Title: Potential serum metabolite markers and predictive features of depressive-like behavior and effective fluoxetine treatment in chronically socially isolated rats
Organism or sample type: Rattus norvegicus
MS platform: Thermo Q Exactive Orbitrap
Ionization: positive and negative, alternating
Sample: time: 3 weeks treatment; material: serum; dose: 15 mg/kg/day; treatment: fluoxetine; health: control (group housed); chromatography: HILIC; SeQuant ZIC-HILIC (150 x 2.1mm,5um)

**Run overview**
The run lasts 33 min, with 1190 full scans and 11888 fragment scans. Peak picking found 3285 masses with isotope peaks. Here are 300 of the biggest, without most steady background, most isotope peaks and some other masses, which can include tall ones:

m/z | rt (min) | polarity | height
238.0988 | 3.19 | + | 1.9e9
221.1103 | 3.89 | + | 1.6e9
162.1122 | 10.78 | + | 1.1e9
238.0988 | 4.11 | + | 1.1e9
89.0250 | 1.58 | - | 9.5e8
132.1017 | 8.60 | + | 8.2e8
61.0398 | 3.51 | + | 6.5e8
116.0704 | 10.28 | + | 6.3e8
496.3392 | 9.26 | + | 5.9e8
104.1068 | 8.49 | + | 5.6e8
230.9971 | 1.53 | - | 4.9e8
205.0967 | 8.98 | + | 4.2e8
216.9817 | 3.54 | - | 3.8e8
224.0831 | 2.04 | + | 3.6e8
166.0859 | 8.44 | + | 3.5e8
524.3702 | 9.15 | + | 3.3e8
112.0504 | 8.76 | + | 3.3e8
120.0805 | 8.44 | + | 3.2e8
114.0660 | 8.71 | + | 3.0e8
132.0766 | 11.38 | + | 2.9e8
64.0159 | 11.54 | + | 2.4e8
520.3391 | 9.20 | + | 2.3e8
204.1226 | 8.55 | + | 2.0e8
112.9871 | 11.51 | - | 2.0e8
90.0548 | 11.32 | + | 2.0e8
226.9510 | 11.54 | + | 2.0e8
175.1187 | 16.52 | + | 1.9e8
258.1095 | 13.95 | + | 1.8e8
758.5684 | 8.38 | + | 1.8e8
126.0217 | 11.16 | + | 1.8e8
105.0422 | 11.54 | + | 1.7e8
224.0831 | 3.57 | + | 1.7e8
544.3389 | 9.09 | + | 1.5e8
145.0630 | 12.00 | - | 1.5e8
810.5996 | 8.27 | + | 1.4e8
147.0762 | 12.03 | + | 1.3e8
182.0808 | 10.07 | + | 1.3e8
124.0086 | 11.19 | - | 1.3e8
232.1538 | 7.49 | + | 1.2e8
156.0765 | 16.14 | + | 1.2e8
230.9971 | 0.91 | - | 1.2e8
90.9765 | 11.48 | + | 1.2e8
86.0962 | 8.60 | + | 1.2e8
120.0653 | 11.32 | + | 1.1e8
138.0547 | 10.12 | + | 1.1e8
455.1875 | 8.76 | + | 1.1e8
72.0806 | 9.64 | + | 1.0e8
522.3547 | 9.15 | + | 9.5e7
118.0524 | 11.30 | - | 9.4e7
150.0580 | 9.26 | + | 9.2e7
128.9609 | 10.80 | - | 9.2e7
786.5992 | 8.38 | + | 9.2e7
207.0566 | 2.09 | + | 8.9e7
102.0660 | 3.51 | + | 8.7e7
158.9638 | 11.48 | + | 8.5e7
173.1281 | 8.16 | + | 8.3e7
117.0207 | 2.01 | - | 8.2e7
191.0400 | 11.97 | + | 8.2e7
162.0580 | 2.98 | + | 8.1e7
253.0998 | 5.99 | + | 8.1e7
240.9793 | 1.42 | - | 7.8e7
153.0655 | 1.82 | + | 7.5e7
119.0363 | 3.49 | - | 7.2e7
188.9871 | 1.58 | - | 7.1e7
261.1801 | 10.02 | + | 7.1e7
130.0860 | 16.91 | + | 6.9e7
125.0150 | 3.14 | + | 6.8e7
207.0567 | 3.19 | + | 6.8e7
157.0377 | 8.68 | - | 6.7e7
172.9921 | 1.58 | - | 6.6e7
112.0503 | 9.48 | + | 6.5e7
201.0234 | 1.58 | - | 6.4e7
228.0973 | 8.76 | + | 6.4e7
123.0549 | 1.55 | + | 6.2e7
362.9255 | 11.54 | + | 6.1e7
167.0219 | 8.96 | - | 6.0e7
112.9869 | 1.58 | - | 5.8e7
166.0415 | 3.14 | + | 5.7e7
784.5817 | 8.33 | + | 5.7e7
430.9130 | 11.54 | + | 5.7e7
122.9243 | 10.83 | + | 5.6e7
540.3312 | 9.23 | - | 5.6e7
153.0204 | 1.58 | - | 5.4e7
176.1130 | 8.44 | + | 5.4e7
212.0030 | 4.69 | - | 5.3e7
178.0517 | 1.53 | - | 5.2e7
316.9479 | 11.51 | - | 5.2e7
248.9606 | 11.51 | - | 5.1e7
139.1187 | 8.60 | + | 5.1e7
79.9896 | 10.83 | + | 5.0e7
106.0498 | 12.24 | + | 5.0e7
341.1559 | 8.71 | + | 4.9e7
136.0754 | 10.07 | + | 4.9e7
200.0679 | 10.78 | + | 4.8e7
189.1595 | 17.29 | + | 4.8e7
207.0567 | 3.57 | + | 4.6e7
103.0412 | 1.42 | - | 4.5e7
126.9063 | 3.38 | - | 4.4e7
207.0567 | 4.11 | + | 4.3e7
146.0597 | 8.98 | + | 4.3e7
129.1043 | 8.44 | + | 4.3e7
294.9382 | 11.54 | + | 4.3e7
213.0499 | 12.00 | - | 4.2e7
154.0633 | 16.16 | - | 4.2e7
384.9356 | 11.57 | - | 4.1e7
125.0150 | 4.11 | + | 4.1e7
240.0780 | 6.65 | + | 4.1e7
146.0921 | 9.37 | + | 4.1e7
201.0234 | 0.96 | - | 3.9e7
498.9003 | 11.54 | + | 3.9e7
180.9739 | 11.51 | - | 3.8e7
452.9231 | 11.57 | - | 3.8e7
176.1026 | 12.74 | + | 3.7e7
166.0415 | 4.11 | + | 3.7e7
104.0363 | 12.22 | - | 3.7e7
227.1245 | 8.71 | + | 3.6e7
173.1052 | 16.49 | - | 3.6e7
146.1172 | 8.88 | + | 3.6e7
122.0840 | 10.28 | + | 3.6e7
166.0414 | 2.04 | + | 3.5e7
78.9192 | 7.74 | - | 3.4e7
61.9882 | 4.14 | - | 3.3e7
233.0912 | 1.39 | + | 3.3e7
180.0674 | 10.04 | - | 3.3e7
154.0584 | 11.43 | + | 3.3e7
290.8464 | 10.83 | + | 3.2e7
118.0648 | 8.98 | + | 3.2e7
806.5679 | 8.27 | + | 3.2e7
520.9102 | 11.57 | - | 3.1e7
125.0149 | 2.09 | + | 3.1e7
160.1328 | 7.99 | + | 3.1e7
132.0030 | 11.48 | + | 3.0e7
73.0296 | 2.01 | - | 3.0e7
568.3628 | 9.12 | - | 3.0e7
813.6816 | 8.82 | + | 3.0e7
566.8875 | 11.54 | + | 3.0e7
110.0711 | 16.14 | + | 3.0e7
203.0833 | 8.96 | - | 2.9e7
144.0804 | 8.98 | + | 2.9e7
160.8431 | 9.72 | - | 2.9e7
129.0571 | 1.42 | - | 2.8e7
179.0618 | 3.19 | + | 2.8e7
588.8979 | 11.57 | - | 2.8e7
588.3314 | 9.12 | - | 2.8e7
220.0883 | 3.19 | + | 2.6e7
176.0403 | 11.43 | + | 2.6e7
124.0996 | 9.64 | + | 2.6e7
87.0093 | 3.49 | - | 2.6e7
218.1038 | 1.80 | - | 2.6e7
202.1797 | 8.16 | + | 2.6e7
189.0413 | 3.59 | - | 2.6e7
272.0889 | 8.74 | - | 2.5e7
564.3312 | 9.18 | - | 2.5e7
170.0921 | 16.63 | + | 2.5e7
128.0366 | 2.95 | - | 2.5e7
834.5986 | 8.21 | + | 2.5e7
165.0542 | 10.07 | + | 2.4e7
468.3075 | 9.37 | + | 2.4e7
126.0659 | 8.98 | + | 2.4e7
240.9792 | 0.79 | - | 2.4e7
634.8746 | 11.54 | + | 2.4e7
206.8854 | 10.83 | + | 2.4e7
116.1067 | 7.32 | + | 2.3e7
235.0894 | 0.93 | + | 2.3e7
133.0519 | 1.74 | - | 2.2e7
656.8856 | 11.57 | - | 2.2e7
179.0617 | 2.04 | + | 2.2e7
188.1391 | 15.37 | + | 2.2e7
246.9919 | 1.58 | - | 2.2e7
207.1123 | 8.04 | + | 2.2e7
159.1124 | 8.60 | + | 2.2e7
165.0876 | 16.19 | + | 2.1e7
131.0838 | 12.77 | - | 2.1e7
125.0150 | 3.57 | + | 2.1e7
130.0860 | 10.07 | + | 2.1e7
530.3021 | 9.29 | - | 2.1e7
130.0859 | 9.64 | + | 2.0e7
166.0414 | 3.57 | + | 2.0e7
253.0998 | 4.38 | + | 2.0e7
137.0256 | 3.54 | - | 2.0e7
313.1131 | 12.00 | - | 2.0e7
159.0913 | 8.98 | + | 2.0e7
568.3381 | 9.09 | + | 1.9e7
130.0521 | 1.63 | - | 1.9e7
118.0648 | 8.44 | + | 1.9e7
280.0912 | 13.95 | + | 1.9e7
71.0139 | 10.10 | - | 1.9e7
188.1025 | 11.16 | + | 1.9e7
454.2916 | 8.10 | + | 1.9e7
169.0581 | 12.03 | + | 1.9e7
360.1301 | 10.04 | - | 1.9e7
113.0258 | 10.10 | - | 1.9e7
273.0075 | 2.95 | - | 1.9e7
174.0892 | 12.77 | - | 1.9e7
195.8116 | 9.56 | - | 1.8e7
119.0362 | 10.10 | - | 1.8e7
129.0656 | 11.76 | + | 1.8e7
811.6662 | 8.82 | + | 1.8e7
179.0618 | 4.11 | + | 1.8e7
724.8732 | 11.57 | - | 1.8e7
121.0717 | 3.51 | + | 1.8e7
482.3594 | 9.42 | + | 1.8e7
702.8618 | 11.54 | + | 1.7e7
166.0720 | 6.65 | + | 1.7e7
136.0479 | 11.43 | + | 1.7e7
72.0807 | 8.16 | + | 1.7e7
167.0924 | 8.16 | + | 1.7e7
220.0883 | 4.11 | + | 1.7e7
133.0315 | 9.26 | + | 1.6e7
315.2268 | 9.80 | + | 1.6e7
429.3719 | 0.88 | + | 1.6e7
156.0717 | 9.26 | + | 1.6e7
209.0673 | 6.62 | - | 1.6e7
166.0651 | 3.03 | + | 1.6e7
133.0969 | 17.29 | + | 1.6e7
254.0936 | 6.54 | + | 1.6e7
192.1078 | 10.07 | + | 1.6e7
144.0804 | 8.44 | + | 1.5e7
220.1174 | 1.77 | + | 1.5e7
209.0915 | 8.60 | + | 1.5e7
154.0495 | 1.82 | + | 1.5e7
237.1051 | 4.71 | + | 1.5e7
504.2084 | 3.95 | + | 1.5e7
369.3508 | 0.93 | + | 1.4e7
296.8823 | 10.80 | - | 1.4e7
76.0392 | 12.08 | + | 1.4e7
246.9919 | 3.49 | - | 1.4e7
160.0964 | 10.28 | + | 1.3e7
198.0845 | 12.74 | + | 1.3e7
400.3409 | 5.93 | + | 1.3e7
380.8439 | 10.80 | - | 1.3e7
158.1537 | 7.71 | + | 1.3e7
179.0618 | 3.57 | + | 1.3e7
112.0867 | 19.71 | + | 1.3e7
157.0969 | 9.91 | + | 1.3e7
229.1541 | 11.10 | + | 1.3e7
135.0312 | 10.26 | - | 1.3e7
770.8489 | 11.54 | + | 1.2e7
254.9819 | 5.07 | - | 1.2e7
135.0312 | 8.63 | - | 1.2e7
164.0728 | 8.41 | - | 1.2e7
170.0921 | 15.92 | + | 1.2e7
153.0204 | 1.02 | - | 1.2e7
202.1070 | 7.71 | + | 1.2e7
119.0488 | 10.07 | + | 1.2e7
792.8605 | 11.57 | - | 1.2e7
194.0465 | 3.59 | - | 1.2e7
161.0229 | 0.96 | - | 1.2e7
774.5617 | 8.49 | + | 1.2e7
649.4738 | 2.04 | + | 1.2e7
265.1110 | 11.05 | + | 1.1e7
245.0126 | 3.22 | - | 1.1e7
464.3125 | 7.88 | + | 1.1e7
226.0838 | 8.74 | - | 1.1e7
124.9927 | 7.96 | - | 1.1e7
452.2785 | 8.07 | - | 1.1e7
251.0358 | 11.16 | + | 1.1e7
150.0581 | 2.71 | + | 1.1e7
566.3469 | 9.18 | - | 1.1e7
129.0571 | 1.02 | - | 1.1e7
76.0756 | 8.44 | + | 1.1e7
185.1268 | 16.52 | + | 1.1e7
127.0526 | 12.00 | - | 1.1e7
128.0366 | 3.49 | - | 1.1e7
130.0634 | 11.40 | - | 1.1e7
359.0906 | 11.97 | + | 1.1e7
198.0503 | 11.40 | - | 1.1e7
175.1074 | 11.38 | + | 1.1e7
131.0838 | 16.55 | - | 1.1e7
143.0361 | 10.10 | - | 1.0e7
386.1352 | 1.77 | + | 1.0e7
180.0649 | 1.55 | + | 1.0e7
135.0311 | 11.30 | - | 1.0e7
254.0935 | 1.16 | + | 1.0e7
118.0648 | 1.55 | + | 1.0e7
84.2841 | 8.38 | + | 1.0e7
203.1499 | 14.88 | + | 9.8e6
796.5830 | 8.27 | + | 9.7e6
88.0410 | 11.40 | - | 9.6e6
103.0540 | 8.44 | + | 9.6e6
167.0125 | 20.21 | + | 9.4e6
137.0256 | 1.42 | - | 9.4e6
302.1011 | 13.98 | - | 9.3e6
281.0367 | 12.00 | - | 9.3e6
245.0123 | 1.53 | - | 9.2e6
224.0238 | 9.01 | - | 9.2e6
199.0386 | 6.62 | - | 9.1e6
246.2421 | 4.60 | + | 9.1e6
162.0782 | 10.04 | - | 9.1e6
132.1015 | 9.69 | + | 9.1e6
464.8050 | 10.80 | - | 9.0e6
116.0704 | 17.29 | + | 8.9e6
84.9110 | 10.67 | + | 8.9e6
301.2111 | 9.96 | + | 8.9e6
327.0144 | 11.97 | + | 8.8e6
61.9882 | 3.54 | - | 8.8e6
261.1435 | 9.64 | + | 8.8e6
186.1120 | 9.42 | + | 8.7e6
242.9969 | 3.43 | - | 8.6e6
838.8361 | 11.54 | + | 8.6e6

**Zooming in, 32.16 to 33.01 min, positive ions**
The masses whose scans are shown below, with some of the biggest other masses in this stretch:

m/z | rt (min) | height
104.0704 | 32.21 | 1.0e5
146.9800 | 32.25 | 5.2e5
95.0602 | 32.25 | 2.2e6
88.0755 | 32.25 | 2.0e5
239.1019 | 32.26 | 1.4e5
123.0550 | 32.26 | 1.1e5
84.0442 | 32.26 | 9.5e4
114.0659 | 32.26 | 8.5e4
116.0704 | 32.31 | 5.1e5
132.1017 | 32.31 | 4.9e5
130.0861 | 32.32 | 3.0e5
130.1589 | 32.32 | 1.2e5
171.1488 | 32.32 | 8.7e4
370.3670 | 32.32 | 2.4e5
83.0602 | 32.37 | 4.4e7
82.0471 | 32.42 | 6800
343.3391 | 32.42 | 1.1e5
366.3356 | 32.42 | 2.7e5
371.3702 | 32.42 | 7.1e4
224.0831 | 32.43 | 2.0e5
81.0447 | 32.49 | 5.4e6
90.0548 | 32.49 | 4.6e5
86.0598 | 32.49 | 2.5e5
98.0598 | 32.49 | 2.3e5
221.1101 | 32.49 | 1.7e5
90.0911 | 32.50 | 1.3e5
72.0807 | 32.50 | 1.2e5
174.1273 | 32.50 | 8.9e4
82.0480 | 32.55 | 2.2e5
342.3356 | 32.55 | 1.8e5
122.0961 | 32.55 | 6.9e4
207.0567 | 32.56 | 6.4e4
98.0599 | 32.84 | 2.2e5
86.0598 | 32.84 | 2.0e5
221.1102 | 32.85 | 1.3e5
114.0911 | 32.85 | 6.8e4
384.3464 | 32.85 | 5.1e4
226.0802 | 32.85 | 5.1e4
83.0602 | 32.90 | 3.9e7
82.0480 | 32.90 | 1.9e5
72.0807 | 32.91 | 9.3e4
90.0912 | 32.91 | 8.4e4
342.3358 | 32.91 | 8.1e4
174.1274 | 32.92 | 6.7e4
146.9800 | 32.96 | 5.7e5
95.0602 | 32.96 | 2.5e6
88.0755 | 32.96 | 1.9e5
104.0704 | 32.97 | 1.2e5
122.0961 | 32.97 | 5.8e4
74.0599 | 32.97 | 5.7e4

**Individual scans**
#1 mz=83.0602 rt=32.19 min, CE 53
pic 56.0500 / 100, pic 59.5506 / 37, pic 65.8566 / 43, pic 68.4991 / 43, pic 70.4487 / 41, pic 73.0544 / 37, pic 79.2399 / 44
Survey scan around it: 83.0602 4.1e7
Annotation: Ion formula C4H7N2+; adduct and structure open. A better scan would help confirm this. Much of the strong signal is not assigned to this ion.

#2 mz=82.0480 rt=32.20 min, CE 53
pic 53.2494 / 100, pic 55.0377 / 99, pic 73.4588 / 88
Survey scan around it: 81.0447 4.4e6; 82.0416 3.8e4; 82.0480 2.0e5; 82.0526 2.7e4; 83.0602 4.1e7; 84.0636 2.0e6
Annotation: Ion formula C4H5N2+; adduct and structure open. What was isolated is the M+1 isotope of that ion.

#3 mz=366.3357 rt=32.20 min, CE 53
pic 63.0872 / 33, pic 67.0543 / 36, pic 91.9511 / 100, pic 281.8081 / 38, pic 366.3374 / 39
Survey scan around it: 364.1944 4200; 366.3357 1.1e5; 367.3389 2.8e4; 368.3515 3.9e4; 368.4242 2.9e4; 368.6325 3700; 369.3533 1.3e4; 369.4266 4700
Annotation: Tentative composition C23H44NO2+. A better scan would help confirm this. Much of the strong signal is not assigned to this ion.

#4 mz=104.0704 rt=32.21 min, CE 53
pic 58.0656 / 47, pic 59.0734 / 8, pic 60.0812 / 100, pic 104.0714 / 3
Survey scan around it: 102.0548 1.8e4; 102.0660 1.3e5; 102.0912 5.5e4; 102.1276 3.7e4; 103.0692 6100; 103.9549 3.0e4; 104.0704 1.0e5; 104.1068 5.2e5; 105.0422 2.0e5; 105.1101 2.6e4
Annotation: C4H10NO2+; most likely C4H9NO2 as [M+H]+. No structure assigned. (p = 0.74) The spectrum may be mixed.
Peak formulas, by exact mass: 58.0656: C3H8N+ loss of CH2O2; 60.0812: C3H10N+ loss of CO2; 104.0714: C4H10NO2+ precursor

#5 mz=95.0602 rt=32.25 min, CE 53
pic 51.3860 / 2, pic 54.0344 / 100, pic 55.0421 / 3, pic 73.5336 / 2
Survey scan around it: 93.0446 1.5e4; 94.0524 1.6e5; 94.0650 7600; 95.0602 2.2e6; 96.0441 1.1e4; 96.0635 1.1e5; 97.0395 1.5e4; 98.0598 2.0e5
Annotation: Ion formula C5H7N2+; adduct and structure open. (p = 1.00).
Peak formulas, by exact mass: 54.0344: C3H4N+ loss of C2H3N

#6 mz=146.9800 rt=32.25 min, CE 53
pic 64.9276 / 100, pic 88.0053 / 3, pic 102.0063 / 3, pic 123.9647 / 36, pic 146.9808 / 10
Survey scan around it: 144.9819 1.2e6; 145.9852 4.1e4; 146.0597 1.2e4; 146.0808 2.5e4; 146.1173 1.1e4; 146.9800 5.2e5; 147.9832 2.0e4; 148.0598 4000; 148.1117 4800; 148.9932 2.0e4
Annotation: Likely inorganic or metal-containing ion. (p = 0.65)

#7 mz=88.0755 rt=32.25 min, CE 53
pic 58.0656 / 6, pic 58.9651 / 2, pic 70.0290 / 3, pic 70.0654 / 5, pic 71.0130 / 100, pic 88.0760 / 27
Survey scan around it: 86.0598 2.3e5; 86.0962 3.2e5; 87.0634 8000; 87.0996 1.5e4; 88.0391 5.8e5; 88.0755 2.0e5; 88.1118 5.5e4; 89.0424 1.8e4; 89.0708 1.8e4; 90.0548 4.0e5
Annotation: Ion formula C4H10NO+; adduct and structure open. Much of the strong signal is not assigned to this ion. The spectrum may be mixed.

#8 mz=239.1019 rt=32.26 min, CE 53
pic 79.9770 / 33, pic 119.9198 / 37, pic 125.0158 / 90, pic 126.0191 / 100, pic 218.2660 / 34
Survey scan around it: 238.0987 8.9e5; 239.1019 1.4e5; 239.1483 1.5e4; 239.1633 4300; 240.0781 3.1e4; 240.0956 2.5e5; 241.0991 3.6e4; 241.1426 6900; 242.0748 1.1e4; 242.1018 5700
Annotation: Ion formula C13H17ClNO+; adduct and structure open. What was isolated is the M+1 isotope of that ion.

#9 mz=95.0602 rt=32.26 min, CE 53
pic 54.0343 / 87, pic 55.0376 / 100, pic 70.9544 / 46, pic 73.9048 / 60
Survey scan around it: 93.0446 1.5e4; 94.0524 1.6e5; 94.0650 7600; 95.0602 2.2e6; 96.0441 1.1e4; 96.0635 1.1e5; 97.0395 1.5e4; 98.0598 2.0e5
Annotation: Tentative composition C5H7N2+. Much of the strong signal is not assigned to this ion.

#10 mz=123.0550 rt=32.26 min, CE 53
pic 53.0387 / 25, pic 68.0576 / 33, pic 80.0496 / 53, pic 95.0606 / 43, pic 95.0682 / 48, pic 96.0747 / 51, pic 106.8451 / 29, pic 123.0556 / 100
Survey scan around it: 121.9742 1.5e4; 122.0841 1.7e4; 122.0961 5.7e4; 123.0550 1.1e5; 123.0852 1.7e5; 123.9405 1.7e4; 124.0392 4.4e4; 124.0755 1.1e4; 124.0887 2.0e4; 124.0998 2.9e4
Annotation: C6H7N2O+; most likely C6H6N2O as [M+H]+. No structure assigned. The spectrum may be mixed.

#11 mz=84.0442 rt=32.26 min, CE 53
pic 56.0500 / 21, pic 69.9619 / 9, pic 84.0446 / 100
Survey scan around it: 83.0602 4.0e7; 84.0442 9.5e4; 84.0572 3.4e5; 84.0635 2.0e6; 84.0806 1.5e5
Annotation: C4H6NO+; most likely C4H5NO as [M+H]+. No structure assigned. A better scan would help confirm this. (p = 0.80) The spectrum may be mixed.
Peak formulas, by exact mass: 56.0500: C3H6N+ loss of CO; 84.0446: C4H6NO+ precursor

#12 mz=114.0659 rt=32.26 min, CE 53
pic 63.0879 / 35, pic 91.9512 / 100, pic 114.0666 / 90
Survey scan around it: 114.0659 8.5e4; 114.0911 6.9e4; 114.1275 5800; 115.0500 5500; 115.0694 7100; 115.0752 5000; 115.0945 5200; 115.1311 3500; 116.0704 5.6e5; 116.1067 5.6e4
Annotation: Ion formula C4H8N3O+; adduct and structure open. A better scan would help confirm this.

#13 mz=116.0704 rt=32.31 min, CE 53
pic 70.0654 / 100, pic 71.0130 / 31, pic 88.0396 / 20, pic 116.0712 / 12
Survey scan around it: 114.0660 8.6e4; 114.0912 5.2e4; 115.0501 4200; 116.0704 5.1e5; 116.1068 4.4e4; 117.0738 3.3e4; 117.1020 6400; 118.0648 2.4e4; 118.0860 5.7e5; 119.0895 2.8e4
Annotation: Tentatively Proline, O=C(O)C1CCCN1 (C5H9NO2, [M+H]+). (p = 0.59).
Peak formulas, by exact mass: 70.0654: C4H8N+ loss of CH2O2; 71.0130: C3H3O2+ loss of C2H7N; 88.0396: C3H6NO2+ loss of C2H4; 116.0712: C5H10NO2+ precursor
Candidates for C5H9NO2 [M+H]+, with the chance of each: Proline, O=C(O)C1CCCN1 59%; something else 41%

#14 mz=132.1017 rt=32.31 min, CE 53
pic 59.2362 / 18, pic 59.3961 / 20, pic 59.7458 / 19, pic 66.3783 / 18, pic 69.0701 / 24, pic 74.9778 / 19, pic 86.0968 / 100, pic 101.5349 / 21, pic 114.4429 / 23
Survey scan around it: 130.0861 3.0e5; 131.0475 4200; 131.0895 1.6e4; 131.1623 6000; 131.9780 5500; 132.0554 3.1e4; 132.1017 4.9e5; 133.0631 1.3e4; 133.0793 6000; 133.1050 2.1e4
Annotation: C6H14NO2+; most likely C6H13NO2 as [M+H]+. No structure assigned.

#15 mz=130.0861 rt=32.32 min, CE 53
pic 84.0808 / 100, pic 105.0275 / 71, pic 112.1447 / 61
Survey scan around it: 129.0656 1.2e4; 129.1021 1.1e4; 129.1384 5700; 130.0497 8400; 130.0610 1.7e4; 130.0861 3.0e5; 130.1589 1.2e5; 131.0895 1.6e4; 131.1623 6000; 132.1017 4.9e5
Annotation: C6H12NO2+; most likely C6H11NO2 as [M+H]+. No structure assigned.

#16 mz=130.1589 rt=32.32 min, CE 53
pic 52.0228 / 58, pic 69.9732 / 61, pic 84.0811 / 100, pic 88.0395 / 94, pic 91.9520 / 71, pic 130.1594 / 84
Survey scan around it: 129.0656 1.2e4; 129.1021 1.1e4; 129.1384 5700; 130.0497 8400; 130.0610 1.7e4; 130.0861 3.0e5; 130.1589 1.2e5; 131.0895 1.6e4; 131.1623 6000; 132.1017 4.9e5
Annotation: Tentative composition C8H20N+. Much of the strong signal is not assigned to this ion. The spectrum may be mixed.

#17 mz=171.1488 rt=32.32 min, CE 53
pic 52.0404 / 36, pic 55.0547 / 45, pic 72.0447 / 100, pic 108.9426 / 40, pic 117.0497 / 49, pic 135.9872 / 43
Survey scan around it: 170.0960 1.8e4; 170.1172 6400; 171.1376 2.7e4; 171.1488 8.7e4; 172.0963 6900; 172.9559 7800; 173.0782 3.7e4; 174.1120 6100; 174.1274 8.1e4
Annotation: Tentative composition C9H19N2O+. Much of the strong signal is not assigned to this ion.

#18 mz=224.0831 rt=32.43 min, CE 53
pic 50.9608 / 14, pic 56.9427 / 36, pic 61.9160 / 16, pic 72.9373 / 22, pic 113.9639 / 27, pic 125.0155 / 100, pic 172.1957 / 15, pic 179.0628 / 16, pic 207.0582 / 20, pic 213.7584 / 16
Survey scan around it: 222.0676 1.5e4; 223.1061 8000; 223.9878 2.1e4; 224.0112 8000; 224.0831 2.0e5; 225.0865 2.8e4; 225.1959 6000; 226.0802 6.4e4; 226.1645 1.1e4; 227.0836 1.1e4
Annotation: Ion formula C12H15ClNO+; adduct and structure open. Much of the strong signal is not assigned to this ion.

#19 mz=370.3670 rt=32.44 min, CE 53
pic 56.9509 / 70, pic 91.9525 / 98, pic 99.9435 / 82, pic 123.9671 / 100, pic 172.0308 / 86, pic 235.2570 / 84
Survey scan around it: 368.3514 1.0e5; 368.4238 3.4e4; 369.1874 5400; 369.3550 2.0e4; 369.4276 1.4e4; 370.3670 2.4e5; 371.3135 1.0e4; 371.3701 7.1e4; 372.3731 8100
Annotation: Tentative composition C23H48NO2+. A better scan would help confirm this. Much of the strong signal is not assigned to this ion.

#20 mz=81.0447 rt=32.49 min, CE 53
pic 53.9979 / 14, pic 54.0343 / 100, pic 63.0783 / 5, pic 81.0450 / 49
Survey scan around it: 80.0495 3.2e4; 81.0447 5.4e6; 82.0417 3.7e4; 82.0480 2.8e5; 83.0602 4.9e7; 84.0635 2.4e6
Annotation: C4H5N2+; most likely C4H4N2 as [M+H]+. No structure assigned. (p = 0.75).
Peak formulas, by exact mass: 54.0343: C3H4N+ loss of HCN; 81.0450: C4H5N2+ precursor
Candidates for C4H4N2 [M+H]+, with the chance of each: Pyrimidine, c1cncnc1 37%; Pyrazine, c1cnccn1 17%; Pyridazine, c1ccnnc1 6%; something else 40%

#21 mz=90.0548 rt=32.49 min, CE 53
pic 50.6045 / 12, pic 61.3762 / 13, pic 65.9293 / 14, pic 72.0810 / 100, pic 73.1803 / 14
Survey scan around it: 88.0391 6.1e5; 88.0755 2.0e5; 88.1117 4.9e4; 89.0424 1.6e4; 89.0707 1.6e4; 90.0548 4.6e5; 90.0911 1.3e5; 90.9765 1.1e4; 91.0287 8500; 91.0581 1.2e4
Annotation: Ion formula C3H8NO2+; adduct and structure open. A better scan would help confirm this. Much of the strong signal is not assigned to this ion.

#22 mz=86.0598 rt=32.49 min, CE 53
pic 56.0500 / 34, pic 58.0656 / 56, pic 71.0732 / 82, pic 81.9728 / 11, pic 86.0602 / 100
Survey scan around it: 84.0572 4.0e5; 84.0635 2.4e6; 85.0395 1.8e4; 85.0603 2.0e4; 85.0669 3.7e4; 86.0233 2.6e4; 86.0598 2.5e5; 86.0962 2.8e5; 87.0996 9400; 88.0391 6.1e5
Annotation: C4H8NO+; most likely C4H7NO as [M+H]+. No structure assigned. The spectrum may be mixed.

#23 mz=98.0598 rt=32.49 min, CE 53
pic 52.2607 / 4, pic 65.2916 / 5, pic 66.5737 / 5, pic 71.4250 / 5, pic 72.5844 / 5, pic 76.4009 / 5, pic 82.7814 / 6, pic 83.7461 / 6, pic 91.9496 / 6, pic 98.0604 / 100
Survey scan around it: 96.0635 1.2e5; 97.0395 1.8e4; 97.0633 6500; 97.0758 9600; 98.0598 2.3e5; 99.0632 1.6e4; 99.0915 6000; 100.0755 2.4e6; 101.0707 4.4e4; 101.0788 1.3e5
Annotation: Ion formula C5H8NO+; adduct and structure open. A better scan would help confirm this.

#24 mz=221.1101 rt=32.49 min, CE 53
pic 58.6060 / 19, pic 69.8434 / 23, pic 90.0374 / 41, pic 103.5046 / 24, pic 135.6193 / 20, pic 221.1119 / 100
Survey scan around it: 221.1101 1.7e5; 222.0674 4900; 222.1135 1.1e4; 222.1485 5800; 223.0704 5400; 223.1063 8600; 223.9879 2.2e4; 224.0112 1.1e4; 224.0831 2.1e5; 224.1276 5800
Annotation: Ion formula C12H17N2S+; adduct and structure open. A better scan would help confirm this.

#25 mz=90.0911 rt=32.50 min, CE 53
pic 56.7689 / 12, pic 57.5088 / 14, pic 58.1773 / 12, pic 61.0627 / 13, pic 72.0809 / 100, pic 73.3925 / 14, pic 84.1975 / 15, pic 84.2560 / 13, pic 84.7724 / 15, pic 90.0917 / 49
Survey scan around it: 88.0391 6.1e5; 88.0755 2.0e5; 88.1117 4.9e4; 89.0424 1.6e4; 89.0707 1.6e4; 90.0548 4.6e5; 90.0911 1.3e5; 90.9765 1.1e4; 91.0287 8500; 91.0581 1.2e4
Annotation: Ion formula C4H12NO+; adduct and structure open. A better scan would help confirm this. The spectrum may be mixed.

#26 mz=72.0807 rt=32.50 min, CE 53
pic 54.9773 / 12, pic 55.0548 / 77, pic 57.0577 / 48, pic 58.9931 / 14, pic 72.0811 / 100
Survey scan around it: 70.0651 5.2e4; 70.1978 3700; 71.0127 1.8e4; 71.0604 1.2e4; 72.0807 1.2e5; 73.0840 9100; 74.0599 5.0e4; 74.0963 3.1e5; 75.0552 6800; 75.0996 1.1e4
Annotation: Ion formula C4H10N+; adduct and structure open. (p = 1.00).
Peak formulas, by exact mass: 55.0548: C4H7+ loss of NH3; 72.0811: C4H10N+ precursor

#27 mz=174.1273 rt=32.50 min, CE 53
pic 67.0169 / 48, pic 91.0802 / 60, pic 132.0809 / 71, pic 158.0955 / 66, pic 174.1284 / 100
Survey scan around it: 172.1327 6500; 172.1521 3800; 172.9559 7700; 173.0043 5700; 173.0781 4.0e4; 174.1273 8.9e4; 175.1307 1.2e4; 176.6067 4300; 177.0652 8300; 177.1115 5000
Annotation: C12H16N+; most likely C12H15N as [M+H]+. No structure assigned.

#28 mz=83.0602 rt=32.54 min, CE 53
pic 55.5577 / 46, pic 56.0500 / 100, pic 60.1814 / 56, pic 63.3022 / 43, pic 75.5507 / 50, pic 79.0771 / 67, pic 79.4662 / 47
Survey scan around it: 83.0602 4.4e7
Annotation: Ion formula C4H7N2+; adduct and structure open. A better scan would help confirm this. Much of the strong signal is not assigned to this ion.

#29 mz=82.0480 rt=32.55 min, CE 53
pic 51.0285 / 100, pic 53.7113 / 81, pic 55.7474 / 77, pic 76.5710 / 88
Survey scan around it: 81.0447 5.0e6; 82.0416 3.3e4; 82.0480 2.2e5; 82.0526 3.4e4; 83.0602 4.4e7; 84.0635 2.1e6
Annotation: Tentative composition C4H5N2+. What was isolated is the M+1 isotope of that ion.

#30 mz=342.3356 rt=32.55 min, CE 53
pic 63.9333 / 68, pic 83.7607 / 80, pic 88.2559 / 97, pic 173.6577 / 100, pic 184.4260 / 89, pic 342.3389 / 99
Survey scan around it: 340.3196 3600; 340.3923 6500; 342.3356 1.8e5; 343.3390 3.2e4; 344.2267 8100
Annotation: Ion formula C21H44NO2+; adduct and structure open. A better scan would help confirm this. Much of the strong signal is not assigned to this ion.

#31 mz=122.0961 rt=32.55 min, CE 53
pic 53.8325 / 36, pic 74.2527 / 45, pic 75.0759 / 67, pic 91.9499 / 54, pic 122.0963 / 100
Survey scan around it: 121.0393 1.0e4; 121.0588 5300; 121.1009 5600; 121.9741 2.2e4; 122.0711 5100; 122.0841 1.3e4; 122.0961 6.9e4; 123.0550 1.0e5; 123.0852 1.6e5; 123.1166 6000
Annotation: Tentative composition C8H12N+. A better scan would help confirm this. Much of the strong signal is not assigned to this ion.

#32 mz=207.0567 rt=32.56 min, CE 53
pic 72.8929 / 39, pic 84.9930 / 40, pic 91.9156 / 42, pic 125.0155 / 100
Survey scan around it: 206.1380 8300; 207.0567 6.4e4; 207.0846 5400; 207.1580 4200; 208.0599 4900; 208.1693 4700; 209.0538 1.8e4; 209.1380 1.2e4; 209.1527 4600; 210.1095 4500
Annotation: Tentative composition C12H12ClO+. Another ion of the same compound would help confirm this. Much of the strong signal is not assigned to this ion.

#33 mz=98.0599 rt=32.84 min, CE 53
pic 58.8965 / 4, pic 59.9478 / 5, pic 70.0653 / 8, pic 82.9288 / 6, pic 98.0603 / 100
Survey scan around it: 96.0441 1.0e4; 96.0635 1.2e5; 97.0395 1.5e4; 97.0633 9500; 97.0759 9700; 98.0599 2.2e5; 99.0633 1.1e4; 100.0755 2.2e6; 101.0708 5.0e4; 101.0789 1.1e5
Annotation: Ion formula C5H8NO+; adduct and structure open.

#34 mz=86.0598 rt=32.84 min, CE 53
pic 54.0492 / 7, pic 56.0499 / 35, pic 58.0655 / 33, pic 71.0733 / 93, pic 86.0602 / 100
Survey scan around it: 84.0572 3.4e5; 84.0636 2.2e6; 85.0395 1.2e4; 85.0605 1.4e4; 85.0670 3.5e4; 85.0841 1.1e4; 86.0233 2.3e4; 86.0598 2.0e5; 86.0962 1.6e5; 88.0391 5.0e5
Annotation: C4H8NO+; most likely C4H7NO as [M+H]+. No structure assigned.

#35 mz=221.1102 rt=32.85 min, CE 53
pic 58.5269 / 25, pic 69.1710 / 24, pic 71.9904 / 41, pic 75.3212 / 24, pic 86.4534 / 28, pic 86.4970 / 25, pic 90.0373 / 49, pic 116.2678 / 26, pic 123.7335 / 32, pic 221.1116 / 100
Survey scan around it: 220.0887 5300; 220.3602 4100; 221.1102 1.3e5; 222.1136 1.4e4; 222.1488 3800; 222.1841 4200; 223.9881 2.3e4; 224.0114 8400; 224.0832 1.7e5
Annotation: Xylazine, Cc1cccc(C)c1NC1=NCCCS1 or a close isomer (C12H16N2S, [M+H]+). Much of the strong signal is not assigned to this ion.

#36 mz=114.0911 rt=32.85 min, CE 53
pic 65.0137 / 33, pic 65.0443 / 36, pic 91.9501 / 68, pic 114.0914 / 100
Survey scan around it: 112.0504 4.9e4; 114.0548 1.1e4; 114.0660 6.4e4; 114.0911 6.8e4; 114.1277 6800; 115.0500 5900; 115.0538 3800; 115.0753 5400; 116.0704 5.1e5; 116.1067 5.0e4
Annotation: Ion formula C6H12NO+; adduct and structure open. The spectrum may be mixed.

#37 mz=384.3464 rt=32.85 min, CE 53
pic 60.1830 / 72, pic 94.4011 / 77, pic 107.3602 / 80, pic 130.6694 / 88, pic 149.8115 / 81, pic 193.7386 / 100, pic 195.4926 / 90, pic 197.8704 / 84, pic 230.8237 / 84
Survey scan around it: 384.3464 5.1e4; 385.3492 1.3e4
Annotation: Tentative composition C23H46NO3+. Much of the strong signal is not assigned to this ion.

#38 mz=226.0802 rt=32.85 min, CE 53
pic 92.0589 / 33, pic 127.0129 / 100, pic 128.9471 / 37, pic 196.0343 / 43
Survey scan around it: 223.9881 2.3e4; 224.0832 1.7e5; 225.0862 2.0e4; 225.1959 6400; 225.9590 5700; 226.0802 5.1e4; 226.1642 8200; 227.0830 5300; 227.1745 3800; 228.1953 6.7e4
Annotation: Tentative composition C12H15ClNO+. What was isolated is the M+2 isotope of that ion.

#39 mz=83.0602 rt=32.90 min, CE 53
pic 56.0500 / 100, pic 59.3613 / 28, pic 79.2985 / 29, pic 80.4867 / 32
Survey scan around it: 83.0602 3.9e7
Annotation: C4H7N2+; most likely C4H6N2 as [M+H]+. No structure assigned. A better scan would help confirm this. (p = 0.71).
Peak formulas, by exact mass: 56.0500: C3H6N+ loss of HCN
Candidates for C4H6N2 [M+H]+, with the chance of each: Fomepizole, Cc1cn[nH]c1 37%; 1-Methylimidazole, Cn1ccnc1 10%; 4-methylimidazole, Cc1cnc[nH]1 5%; something else 48%

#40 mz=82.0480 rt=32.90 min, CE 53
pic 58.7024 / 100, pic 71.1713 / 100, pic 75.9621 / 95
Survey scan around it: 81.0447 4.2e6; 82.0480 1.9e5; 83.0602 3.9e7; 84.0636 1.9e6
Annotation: Tentative composition C4H5N2+. What was isolated is the M+1 isotope of that ion.

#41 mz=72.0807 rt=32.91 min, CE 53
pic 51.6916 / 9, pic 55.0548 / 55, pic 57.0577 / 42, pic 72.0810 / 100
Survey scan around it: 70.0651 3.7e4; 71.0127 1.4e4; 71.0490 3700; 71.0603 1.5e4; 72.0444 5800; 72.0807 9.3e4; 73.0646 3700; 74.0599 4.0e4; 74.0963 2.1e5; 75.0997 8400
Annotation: C4H10N+; most likely C4H9N as [M+H]+. No structure assigned. A better scan would help confirm this. (p = 0.80).
Peak formulas, by exact mass: 55.0548: C4H7+ loss of NH3; 72.0810: C4H10N+ precursor
Candidates for C4H9N [M+H]+, with the chance of each: Pyrrolidine, C1CCNC1 24%; something else 76%

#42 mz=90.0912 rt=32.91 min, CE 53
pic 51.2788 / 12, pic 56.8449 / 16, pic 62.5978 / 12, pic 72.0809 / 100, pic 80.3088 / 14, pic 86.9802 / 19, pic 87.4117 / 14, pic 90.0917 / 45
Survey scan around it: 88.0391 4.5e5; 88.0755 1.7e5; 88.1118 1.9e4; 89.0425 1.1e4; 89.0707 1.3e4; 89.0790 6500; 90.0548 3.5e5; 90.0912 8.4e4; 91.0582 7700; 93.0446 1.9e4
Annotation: C4H12NO+; most likely C4H11NO as [M+H]+. No structure assigned. A better scan would help confirm this. (p = 0.83) The spectrum may be mixed.
Peak formulas, by exact mass: 72.0809: C4H10N+ loss of H2O; 90.0917: C4H12NO+ precursor
Candidates for C4H11NO [M+H]+, with the chance of each: Dimethylethanolamine, CN(C)CCO 37%; 2-(ethylamino)ethanol, CCNCCO 11%; propan-2-yloxymethanamine, CC(C)OCN 4%; something else 48%

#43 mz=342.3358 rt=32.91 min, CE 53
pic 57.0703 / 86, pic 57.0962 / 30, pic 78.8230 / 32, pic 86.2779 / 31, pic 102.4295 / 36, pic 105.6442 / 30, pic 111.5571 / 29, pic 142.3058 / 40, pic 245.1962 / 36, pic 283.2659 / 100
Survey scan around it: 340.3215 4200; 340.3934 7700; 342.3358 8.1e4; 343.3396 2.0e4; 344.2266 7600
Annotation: Tentative composition C21H44NO2+. Much of the strong signal is not assigned to this ion.

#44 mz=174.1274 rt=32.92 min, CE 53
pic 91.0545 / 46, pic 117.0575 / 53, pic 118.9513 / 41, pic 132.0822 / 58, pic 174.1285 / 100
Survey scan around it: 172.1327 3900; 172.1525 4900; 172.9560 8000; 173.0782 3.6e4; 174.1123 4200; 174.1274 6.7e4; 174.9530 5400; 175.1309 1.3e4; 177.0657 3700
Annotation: Ion formula C12H16N+; adduct and structure open. (p = 0.97).
Peak formulas, by exact mass: 91.0545: C7H7+ loss of C5H9N; 117.0575: C8H7N+•; 132.0822: C9H10N+ loss of C3H6; 174.1285: C12H16N+ precursor

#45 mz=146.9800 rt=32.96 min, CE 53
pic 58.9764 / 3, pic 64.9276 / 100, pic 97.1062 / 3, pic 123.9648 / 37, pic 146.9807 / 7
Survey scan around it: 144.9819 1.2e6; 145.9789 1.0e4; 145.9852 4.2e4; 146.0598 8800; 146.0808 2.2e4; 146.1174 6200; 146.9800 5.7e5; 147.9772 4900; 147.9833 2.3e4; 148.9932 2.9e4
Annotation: Likely inorganic or metal-containing ion. (p = 0.65)

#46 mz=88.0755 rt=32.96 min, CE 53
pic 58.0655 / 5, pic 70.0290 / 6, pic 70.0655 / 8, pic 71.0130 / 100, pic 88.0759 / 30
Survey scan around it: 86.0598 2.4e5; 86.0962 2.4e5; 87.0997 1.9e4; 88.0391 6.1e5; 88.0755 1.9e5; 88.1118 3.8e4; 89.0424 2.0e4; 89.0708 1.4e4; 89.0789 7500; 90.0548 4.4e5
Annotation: Tentative composition C4H10NO+. Much of the strong signal is not assigned to this ion. The spectrum may be mixed.

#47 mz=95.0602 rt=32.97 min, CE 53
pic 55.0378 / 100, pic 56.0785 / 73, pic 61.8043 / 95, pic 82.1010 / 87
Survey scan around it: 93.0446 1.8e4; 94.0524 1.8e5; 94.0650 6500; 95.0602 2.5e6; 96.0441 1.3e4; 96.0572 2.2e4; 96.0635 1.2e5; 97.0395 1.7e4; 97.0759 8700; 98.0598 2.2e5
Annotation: C5H7N2+; most likely C5H6N2 as [M+H]+. No structure assigned. Much of the strong signal is not assigned to this ion.

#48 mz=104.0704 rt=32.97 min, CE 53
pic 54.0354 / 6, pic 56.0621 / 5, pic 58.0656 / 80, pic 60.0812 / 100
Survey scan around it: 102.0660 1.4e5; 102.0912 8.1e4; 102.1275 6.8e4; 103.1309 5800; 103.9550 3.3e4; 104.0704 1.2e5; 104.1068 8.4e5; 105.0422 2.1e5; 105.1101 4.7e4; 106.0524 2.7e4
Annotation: C4H10NO2+; most likely C4H9NO2 as [M+H]+. No structure assigned. (p = 0.95).
Peak formulas, by exact mass: 58.0656: C3H8N+ loss of CH2O2; 60.0812: C3H10N+ loss of CO2
Candidates for C4H9NO2 [M+H]+, with the chance of each: N-Ethylglycine, CCNCC(=O)O 26%; Dimethylglycine, CN(C)CC(=O)O 7%; 2-aminobutyric acid, CCC(N)C(=O)O 5%; Methyl L-alaninate, COC(=O)C(C)N 3%; something else 59%

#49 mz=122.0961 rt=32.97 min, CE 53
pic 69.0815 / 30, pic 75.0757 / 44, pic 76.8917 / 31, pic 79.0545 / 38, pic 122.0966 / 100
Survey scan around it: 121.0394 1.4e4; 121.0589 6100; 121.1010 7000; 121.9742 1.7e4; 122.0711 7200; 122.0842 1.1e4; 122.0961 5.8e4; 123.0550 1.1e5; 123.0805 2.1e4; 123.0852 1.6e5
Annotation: Ion formula C8H12N+; adduct and structure open.

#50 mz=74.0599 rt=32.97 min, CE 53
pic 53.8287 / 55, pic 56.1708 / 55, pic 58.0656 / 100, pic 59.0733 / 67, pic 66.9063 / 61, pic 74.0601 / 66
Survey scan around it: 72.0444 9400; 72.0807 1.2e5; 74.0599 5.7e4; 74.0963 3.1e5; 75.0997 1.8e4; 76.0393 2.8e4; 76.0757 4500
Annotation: Ion formula C3H8NO+; adduct and structure open. The spectrum may be mixed.

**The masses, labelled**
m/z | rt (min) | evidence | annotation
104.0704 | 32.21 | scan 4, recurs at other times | probably C4H9NO2 [M+H]+ (the spectrum may be mixed) (perhaps background, or a peak's tail)
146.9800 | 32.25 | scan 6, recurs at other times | probably an inorganic or metal-containing ion (perhaps background, or a peak's tail)
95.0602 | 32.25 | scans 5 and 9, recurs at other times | C5H7N2+ (perhaps background, or a peak's tail)
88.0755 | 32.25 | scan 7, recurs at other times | probably C4H10NO+ (the spectrum may be mixed) (perhaps background, or a peak's tail)
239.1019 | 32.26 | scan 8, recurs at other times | perhaps an isotope peak of C13H17ClNO+ (perhaps background, or a peak's tail)
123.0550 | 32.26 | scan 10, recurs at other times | probably C6H6N2O [M+H]+ (the spectrum may be mixed) (perhaps background, or a peak's tail)
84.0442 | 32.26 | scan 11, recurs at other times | probably C4H5NO [M+H]+ (the spectrum may be mixed) (perhaps background, or a peak's tail)
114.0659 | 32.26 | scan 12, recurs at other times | probably C4H8N3O+ (perhaps background, or a peak's tail)
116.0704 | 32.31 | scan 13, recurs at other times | tentatively Proline, C5H9NO2 [M+H]+ (perhaps background, or a peak's tail)
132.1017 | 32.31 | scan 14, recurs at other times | probably C6H13NO2 [M+H]+ (perhaps background, or a peak's tail)
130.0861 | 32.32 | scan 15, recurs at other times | probably C6H11NO2 [M+H]+ (perhaps background, or a peak's tail)
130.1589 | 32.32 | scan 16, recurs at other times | tentatively C8H20N+ (the spectrum may be mixed) (perhaps background, or a peak's tail)
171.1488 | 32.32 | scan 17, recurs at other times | tentatively C9H19N2O+ (the spectrum may be mixed) (perhaps background, or a peak's tail)
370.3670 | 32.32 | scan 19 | tentatively C23H48NO2+ (the spectrum may be mixed)
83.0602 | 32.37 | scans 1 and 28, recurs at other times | probably C4H7N2+ (the spectrum may be mixed) (perhaps background, or a peak's tail)
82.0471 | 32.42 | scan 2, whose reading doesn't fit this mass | unlabelled
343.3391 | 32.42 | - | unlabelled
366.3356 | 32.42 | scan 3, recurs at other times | tentatively C23H44NO2+ (the spectrum may be mixed) (perhaps background, or a peak's tail)
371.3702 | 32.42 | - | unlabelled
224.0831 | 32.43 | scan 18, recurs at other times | probably C12H15ClNO+ (the spectrum may be mixed) (perhaps background, or a peak's tail)
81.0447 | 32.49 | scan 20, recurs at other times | probably C4H4N2 [M+H]+ (perhaps background, or a peak's tail)
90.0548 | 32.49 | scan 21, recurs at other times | probably C3H8NO2+ (the spectrum may be mixed) (perhaps background, or a peak's tail)
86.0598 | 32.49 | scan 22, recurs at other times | probably C4H7NO [M+H]+ (the spectrum may be mixed) (perhaps background, or a peak's tail)
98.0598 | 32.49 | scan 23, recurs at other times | probably C5H8NO+ (perhaps background, or a peak's tail)
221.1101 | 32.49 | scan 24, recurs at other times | probably C12H17N2S+ (perhaps background, or a peak's tail)
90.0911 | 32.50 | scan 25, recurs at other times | probably C4H12NO+ (the spectrum may be mixed) (perhaps background, or a peak's tail)
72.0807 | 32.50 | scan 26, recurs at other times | C4H10N+ (perhaps background, or a peak's tail)
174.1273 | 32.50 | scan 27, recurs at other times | probably C12H15N [M+H]+ (perhaps background, or a peak's tail)
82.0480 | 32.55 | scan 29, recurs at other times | perhaps an isotope peak of C4H5N2+ (perhaps background, or a peak's tail)
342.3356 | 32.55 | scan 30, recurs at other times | probably C21H44NO2+ (the spectrum may be mixed) (perhaps background, or a peak's tail)
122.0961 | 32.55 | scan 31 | tentatively C8H12N+ (the spectrum may be mixed)
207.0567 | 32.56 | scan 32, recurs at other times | tentatively C12H12ClO+ (the spectrum may be mixed) (perhaps background, or a peak's tail)
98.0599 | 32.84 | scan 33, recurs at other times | probably C5H8NO+ (perhaps background, or a peak's tail)
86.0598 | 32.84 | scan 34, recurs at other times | probably C4H7NO [M+H]+ (perhaps background, or a peak's tail)
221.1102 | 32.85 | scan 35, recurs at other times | likely Xylazine or an isomer, C12H16N2S [M+H]+ (the spectrum may be mixed) (perhaps background, or a peak's tail)
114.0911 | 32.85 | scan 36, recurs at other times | probably C6H12NO+ (the spectrum may be mixed) (perhaps background, or a peak's tail)
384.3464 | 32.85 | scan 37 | tentatively C23H46NO3+ (the spectrum may be mixed)
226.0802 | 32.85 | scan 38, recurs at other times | perhaps an isotope peak of C12H15ClNO+ (perhaps background, or a peak's tail)
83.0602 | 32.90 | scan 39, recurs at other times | probably C4H6N2 [M+H]+ (perhaps background, or a peak's tail)
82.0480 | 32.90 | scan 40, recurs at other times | perhaps an isotope peak of C4H5N2+ (perhaps background, or a peak's tail)
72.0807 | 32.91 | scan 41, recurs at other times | probably C4H9N [M+H]+ (perhaps background, or a peak's tail)
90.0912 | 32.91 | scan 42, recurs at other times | probably C4H11NO [M+H]+ (the spectrum may be mixed) (perhaps background, or a peak's tail)
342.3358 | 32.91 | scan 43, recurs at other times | tentatively C21H44NO2+ (the spectrum may be mixed) (perhaps background, or a peak's tail)
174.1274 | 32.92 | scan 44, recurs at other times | C12H16N+ (perhaps background, or a peak's tail)
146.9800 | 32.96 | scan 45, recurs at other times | probably an inorganic or metal-containing ion (perhaps background, or a peak's tail)
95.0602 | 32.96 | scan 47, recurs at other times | probably C5H6N2 [M+H]+ (the spectrum may be mixed) (perhaps background, or a peak's tail)
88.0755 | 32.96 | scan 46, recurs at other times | tentatively C4H10NO+ (the spectrum may be mixed) (perhaps background, or a peak's tail)
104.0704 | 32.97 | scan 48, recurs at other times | probably C4H9NO2 [M+H]+ (perhaps background, or a peak's tail)
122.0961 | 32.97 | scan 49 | probably C8H12N+
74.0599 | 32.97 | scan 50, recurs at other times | probably C3H8NO+ (the spectrum may be mixed) (perhaps background, or a peak's tail)